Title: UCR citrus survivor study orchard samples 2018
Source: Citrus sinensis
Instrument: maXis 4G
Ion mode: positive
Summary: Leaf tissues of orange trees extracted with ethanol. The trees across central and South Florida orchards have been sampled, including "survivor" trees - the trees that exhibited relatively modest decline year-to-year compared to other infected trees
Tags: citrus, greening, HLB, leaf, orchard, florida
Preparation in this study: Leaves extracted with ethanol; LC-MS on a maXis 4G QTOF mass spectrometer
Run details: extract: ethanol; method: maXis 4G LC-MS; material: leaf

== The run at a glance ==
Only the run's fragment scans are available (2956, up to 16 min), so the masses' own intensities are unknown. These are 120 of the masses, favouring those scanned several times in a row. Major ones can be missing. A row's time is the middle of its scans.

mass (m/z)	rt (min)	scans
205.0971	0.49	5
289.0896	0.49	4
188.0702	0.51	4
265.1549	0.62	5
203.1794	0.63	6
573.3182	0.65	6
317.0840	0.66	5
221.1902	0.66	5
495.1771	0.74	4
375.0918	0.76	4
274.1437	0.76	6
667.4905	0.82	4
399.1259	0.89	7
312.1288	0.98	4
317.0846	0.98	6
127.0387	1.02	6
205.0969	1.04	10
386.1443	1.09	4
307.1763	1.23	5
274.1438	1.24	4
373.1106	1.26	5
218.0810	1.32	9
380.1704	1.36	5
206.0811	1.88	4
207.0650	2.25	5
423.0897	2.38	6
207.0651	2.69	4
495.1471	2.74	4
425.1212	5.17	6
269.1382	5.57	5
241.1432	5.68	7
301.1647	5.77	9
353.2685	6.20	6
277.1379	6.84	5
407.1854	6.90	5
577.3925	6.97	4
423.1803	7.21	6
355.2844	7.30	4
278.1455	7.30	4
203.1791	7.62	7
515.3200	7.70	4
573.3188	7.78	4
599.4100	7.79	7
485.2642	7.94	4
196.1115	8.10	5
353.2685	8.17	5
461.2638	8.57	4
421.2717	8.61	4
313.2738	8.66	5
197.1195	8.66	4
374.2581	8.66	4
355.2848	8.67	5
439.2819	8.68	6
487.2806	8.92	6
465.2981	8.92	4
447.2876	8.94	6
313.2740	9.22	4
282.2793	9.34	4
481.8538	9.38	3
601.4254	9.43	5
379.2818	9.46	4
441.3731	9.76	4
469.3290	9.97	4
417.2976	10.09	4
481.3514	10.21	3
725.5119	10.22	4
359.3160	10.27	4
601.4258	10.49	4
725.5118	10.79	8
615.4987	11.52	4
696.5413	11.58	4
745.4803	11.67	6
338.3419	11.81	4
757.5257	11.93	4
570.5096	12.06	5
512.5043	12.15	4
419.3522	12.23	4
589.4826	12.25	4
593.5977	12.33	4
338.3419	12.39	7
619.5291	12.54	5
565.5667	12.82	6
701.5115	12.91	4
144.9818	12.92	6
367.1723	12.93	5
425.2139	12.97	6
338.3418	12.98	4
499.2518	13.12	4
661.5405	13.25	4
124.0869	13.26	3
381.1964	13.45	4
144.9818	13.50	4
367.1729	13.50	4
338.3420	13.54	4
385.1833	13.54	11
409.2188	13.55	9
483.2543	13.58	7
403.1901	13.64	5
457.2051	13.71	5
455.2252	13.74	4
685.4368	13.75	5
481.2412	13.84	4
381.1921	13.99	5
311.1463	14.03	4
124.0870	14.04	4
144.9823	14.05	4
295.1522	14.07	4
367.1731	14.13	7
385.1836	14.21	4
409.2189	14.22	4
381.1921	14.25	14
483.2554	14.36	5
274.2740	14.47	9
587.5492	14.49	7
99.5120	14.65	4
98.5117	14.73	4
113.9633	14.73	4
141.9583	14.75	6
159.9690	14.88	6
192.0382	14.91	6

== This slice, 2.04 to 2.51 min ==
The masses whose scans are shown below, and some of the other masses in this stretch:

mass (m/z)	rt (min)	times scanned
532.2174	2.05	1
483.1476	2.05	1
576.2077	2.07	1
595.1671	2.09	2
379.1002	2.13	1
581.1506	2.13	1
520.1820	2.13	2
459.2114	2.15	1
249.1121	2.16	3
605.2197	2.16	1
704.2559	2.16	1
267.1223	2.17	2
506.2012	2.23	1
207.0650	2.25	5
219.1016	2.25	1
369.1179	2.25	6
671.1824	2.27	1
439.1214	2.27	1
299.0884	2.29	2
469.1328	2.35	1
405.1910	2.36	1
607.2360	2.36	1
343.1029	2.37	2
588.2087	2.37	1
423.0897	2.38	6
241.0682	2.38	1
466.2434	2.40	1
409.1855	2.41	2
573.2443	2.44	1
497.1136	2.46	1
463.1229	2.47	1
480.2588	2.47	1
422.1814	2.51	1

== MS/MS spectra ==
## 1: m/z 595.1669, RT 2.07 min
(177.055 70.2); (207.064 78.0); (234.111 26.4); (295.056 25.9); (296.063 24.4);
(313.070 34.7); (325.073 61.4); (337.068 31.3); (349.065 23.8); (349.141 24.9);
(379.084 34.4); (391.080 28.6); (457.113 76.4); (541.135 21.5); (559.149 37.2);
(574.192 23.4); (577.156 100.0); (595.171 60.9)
C26H24FN8O8+ fits the precursor's mass; [M+H]+ of C26H23FN8O8. Structure not assigned.
Peak assignments:
595.171: C26H24FN8O8+ precursor
577.156: C26H22FN8O7+ (loss of H2O)
559.149: C26H20FN8O6+ (loss of 2 H2O)
541.135: C26H18FN8O5+ (loss of 3 H2O)

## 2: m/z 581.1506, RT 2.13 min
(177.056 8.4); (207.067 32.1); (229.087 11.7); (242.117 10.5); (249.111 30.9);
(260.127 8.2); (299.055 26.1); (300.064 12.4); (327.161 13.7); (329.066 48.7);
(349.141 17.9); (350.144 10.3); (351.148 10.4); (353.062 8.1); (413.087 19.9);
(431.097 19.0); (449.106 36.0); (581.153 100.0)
The ion is C26H29O15+. Estimated probability 1.00.
Peak assignments:
581.153: C26H29O15+ precursor
449.106: C21H21O11+ (loss of C5H8O4)
431.097: C21H19O10+ (loss of C5H10O5)
413.087: C21H17O9+ (loss of C5H12O6)
329.066: C17H13O7+
300.064: C16H12O6+•
299.055: C16H11O6+
249.111: C14H17O4+
229.087: C14H13O3+

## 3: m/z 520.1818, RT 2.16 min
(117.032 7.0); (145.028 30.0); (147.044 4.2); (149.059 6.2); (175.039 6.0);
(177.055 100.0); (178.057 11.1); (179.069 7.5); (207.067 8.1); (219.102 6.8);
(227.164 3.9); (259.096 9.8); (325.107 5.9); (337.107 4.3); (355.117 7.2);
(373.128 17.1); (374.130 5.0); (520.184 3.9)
The ion is C25H30NO11+. Estimated probability 0.97. Likely class: Carboxylic acids and derivatives.
Peak assignments:
520.184: C25H30NO11+ precursor
373.128: C20H21O7+ (loss of C5H9NO4)
355.117: C20H19O6+ (loss of C5H11NO5)
337.107: C20H17O5+ (loss of C5H13NO6)
325.107: C19H17O5+ (loss of C6H13NO6)
259.096: C15H15O4+
179.069: C10H11O3+
177.055: C10H9O3+
175.039: C10H7O3+
149.059: C9H9O2+
147.044: C9H7O2+
145.028: C9H5O2+
117.032: C8H5O+

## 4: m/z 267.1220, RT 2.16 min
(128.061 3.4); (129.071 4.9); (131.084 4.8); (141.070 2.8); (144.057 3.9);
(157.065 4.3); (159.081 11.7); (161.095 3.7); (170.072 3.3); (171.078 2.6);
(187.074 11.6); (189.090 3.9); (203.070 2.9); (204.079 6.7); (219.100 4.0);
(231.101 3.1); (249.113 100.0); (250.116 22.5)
Ion C14H19O5+, likely [M+H]+ of C14H18O5; structure open. Estimated probability 0.97.
Peak assignments:
249.113: C14H17O4+ (loss of H2O)
219.100: C13H15O3+ (loss of CH4O2)
187.074: C12H11O2+
159.081: C11H11O+ (loss of C3H8O4)
157.065: C11H9O+
131.084: C10H11+ (loss of C4H8O5)

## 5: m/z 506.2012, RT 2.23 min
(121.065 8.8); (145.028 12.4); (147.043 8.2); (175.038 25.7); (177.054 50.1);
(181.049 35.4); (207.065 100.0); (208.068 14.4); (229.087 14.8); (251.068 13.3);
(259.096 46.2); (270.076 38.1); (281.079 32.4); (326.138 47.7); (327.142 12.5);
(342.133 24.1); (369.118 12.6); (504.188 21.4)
Ion C25H32NO10+, likely [M+H]+ of C25H31NO10; structure open. Estimated probability 0.94.
Candidates for C25H31NO10 [M+H]+, with the chance of each:
COc1cc(C=CC(=O)OCC2OC(Oc3ccc(CCN)cc3)C(O)C(O)C2O)cc(OC)c1O (in silico): 0.16
COc1cc(C=CC(=O)NCCc2ccc(OC3OC(CO)C(O)C(O)C3O)cc2)cc(OC)c1O (in silico): 0.04
not listed: 0.80
Peak assignments:
369.118: C17H21O9+ (loss of C8H11NO)
342.133: C19H20NO5+ (loss of C6H12O5)
326.138: C19H20NO4+ (loss of C6H12O6)
281.079: C17H13O4+
270.076: C15H12NO4+
259.096: C15H15O4+
229.087: C14H13O3+
207.065: C11H11O4+
181.049: C9H9O4+
177.054: C10H9O3+
175.038: C10H7O3+
147.043: C9H7O2+
145.028: C9H5O2+
121.065: C8H9O+

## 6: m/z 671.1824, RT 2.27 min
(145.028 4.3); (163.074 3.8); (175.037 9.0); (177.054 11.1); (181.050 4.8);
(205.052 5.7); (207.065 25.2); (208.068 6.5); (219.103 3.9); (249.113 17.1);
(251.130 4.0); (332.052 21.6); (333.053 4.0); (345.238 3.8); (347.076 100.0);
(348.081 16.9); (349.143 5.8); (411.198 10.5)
Ion C29H35O18+, likely [M+H]+ of C29H34O18; structure open. Estimated probability 0.98. Likely class: Flavonoids.
Peak assignments:
349.143: C22H21O4+
347.076: C17H15O8+
332.052: C16H12O8+•
207.065: C11H11O4+
181.050: C9H9O4+
177.054: C10H9O3+
145.028: C9H5O2+

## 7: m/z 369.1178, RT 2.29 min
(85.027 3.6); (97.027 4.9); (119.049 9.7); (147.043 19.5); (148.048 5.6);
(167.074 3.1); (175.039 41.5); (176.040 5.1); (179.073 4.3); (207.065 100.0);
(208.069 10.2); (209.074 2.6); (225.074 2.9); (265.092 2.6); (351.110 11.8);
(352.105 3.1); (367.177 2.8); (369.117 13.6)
Ion C17H21O9+, likely [M+H-H2O]+ of C17H22O10; structure open. A better scan would help confirm this. Estimated probability 0.82.
Peak assignments:
369.117: C17H21O9+ precursor
207.065: C11H11O4+ (loss of C6H10O5)
175.039: C10H7O3+ (loss of C7H14O6)
147.043: C9H7O2+
119.049: C8H7O+
97.027: C5H5O2+

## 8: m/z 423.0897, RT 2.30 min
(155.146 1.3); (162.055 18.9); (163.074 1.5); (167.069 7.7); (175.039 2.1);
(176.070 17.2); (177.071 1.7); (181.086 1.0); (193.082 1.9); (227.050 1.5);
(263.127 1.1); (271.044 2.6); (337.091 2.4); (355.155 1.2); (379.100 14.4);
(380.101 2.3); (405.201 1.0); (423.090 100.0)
Ion C17H20NaO11+, likely [M+Na]+ of C17H20O11; structure open.

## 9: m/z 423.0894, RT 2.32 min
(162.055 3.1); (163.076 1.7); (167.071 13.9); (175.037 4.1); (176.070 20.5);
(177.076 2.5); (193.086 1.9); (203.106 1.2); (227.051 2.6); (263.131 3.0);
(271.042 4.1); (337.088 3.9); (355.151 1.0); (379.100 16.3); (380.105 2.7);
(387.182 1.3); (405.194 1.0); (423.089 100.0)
Ion C17H20NaO11+, likely [M+Na]+ of C17H20O11; structure open.

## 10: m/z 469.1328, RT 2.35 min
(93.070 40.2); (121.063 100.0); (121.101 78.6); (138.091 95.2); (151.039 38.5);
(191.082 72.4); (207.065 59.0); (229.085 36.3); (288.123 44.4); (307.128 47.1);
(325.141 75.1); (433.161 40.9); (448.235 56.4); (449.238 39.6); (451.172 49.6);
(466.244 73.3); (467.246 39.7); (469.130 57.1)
Ion formula probably C19H26NaO12+. A better scan would help confirm this.

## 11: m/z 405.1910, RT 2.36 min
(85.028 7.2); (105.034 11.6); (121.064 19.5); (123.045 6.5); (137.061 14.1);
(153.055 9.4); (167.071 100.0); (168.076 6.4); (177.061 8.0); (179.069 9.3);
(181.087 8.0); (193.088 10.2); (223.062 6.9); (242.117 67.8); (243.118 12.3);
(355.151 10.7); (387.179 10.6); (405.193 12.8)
Ion C22H29O7+, likely [M+H]+ of C22H28O7; structure open. Estimated probability 0.81.
Peak assignments:
405.193: C22H29O7+ precursor
387.179: C22H27O6+ (loss of H2O)
179.069: C10H11O3+
167.071: C9H11O3+
153.055: C8H9O3+
123.045: C7H7O2+
121.064: C8H9O+
105.034: C7H5O+
85.028: C4H5O2+

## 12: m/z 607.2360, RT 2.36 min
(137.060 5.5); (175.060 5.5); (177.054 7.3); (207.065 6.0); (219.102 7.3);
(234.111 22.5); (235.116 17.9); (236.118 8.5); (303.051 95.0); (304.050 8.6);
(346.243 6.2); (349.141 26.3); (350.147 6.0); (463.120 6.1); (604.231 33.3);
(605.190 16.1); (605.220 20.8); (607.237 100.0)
Ion formula probably C28H40NaO13+. A better scan would help confirm this. Estimated probability 0.76.
Candidates for C28H40O13 [M+Na]+, with the chance of each:
COc1cc(CC(CO)C(COC2OC(CO)C(O)C(O)C2O)Cc2cc(OC)c(O)c(OC)c2)cc(OC)c1O: 0.14
COc1cc(CC(CO)C(CO)Cc2cc(OC)c(OC3OC(CO)C(O)C(O)C3O)c(OC)c2)cc(OC)c1O: 0.08
not listed: 0.78
Peak assignments:
607.237: C28H40NaO13+ precursor
463.120: C20H24NaO11+ (loss of C8H16O2)
349.141: C20H22NaO4+
303.051: C15H11O7+
235.116: C10H19O6+
219.102: C13H15O3+
207.065: C11H11O4+
177.054: C10H9O3+
175.060: C7H11O5+
137.060: C8H9O2+

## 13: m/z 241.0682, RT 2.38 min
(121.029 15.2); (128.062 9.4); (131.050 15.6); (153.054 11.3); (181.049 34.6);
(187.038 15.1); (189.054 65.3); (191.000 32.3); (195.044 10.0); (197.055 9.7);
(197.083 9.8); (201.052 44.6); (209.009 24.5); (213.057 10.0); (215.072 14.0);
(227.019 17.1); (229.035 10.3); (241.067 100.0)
Ion formula probably C9H14NaO6+. A better scan would help confirm this. Much of the strong signal is not assigned to this ion.

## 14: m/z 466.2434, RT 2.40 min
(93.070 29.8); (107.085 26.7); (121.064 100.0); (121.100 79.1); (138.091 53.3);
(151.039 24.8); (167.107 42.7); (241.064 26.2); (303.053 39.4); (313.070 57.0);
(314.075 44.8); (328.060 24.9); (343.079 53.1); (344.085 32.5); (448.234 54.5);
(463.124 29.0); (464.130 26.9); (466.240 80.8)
The ion is C24H36NO8+. Estimated probability 0.90.
Candidates for C24H35NO8 [M+H]+, with the chance of each:
COCCC(CC1(C(=O)NC(COCc2cccc(OC)c2)CC(=O)O)CCCC1)C(=O)O: 0.09
O=C(C=CC=CCCCCCOC1OC(CO)C(O)C(O)C1O)NCCc1ccc(O)cc1 (in silico): 0.08
COCCC(CC1(C(=O)NC(COCc2ccc(OC)cc2)CC(=O)O)CCCC1)C(=O)O: 0.06
not listed: 0.77
Peak assignments:
466.240: C24H36NO8+ precursor
448.234: C24H34NO7+ (loss of H2O)
167.107: C10H15O2+
151.039: C8H7O3+
138.091: C8H12NO+
121.100: C9H13+
121.064: C8H9O+
107.085: C8H11+
93.070: C7H9+

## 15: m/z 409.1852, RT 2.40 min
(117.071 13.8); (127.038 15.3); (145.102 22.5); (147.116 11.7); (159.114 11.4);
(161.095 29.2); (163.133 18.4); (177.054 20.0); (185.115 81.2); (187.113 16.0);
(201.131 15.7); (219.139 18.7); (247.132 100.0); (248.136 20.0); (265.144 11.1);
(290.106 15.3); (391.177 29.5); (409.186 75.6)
The ion is C21H29O8+. Estimated probability 0.90.
Peak assignments:
409.186: C21H29O8+ precursor
265.144: C15H21O4+ (loss of C6H8O4)
247.132: C15H19O3+ (loss of C6H10O5)
219.139: C14H19O2+ (loss of C7H10O6)
177.054: C10H9O3+
163.133: C8H19O3+
161.095: C11H13O+
145.102: C11H13+
127.038: C6H7O3+
117.071: C9H9+

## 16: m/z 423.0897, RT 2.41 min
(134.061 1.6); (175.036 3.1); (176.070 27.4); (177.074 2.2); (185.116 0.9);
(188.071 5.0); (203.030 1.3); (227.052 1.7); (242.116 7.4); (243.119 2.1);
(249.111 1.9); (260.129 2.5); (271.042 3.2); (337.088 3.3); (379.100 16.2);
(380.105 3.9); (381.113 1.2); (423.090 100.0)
The ion is C17H20NaO11+. A better scan would help confirm this.

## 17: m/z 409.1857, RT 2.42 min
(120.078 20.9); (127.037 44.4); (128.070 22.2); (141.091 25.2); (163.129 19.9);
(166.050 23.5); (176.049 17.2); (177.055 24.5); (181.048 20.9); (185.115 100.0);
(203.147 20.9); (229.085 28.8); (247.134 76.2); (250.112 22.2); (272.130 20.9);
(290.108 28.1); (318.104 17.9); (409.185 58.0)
The ion is C21H29O8+. A better scan would help confirm this. Much of the strong signal is not assigned to this ion.

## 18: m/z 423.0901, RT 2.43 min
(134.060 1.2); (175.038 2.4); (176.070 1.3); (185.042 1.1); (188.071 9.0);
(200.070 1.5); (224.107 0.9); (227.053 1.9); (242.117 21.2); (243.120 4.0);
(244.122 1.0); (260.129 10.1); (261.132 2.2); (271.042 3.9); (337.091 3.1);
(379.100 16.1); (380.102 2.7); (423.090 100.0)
The ion is C17H20NaO11+. A better scan would help confirm this.

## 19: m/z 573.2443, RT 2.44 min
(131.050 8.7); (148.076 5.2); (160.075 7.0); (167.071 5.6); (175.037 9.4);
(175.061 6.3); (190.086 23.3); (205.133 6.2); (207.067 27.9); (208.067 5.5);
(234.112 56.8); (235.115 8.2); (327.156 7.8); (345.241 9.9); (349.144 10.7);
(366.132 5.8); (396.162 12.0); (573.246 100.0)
Ion formula probably C29H37N2O10+. A better scan would help confirm this. Estimated probability 0.73.
Peak assignments:
573.246: C29H37N2O10+ precursor
366.132: C21H20NO5+
349.144: C22H21O4+
345.241: C22H33O3+
327.156: C15H23N2O6+
234.112: C13H16NO3+
207.067: C14H9NO+•
205.133: C12H17N2O+
190.086: C11H12NO2+
175.061: C7H11O5+
167.071: C9H11O3+
160.075: C10H10NO+
148.076: C9H10NO+

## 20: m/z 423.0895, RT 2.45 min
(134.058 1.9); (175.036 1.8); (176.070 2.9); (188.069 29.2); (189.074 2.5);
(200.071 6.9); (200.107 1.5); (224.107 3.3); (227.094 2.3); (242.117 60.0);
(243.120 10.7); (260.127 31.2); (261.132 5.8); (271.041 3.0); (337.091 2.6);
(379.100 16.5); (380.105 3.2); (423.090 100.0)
The ion is C17H20NaO11+. A better scan would help confirm this.

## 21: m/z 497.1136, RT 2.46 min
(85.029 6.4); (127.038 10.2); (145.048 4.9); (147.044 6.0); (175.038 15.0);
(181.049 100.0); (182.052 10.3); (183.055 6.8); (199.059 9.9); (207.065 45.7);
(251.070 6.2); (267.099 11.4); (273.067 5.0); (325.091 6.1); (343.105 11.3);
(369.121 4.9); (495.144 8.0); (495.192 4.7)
Ion formula probably C18H25O16+. A better scan would help confirm this. Estimated probability 0.76.
Peak assignments:
325.091: C15H17O8+ (loss of C3H8O8)
251.070: C16H11O3+
207.065: C11H11O4+
199.059: C9H11O5+
181.049: C9H9O4+
175.038: C10H7O3+
147.044: C9H7O2+
127.038: C6H7O3+
85.029: C4H5O2+

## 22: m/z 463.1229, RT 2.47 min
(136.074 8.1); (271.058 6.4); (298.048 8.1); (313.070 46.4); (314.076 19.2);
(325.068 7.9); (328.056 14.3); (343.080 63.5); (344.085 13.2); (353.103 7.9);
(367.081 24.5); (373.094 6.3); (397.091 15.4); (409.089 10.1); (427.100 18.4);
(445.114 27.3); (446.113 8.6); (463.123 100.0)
The ion is C22H23O11+. Estimated probability 1.00. Likely class: Flavonoids.
Peak assignments:
463.123: C22H23O11+ precursor
445.114: C22H21O10+ (loss of H2O)
427.100: C22H19O9+ (loss of 2 H2O)
397.091: C21H17O8+
367.081: C20H15O7+
353.103: C20H17O6+ (loss of C2H6O5)
343.080: C18H15O7+ (loss of C4H8O4)
328.056: C17H12O7+•
325.068: C18H13O6+ (loss of C4H10O5)
313.070: C17H13O6+ (loss of C5H10O5)
298.048: C16H10O6+•

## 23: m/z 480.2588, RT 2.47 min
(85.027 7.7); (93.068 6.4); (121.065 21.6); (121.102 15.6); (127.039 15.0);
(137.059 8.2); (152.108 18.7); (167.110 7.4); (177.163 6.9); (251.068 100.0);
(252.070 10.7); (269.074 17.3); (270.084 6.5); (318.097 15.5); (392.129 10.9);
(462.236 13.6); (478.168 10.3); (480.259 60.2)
The ion is C25H38NO8+. A better scan would help confirm this.

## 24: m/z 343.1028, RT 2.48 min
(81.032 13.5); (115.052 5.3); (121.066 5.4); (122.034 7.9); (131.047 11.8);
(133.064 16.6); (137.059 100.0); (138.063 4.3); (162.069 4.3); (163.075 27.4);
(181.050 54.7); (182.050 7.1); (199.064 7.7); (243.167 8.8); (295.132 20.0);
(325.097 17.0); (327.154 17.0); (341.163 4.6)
Ion formula probably C15H19O9+. A better scan would help confirm this. Estimated probability 0.87.
Peak assignments:
181.050: C9H9O4+ (loss of C6H10O5)
163.075: C10H11O2+ (loss of C5H8O7)
137.059: C8H9O2+
133.064: C9H9O+

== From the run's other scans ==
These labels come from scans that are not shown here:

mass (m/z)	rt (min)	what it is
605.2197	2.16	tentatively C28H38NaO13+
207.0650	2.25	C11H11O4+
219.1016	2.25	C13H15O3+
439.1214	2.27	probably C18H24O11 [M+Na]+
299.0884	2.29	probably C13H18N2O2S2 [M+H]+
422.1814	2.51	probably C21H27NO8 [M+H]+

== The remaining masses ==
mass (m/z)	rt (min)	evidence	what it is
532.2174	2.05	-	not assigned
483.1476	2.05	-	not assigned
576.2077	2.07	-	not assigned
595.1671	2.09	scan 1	probably C26H23FN8O8 [M+H]+
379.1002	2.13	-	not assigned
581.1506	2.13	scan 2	C26H29O15+
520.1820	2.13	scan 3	C25H30NO11+
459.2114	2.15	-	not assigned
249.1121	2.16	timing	probably [M+H-H2O]+ of the molecule that gives 267.1223 (C14H18O5)
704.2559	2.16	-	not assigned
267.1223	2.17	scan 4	probably C14H18O5 [M+H]+
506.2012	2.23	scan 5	probably C25H31NO10 [M+H]+
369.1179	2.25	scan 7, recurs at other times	probably C17H22O10 [M+H-H2O]+ (perhaps background, or a peak's tail)
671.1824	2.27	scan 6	probably C29H34O18 [M+H]+
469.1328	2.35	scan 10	tentatively C19H26NaO12+
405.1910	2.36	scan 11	probably C22H28O7 [M+H]+
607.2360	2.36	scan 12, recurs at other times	tentatively C28H40NaO13+ (perhaps background, or a peak's tail)
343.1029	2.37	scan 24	tentatively C15H19O9+
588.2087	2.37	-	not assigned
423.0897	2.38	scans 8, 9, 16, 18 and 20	probably C17H20O11 [M+Na]+
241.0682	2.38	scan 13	tentatively C9H14NaO6+ (the spectrum may be mixed)
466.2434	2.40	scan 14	C24H36NO8+
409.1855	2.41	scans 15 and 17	C21H29O8+
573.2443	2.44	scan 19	tentatively C29H37N2O10+
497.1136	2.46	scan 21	tentatively C18H25O16+
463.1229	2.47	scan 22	C22H23O11+
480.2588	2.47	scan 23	probably C25H38NO8+

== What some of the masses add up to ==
- At 2.17 min, 2 masses probably come from one molecule, C14H18O5: 267.1223 [M+H]+ and 249.1121 [M+H-H2O]+.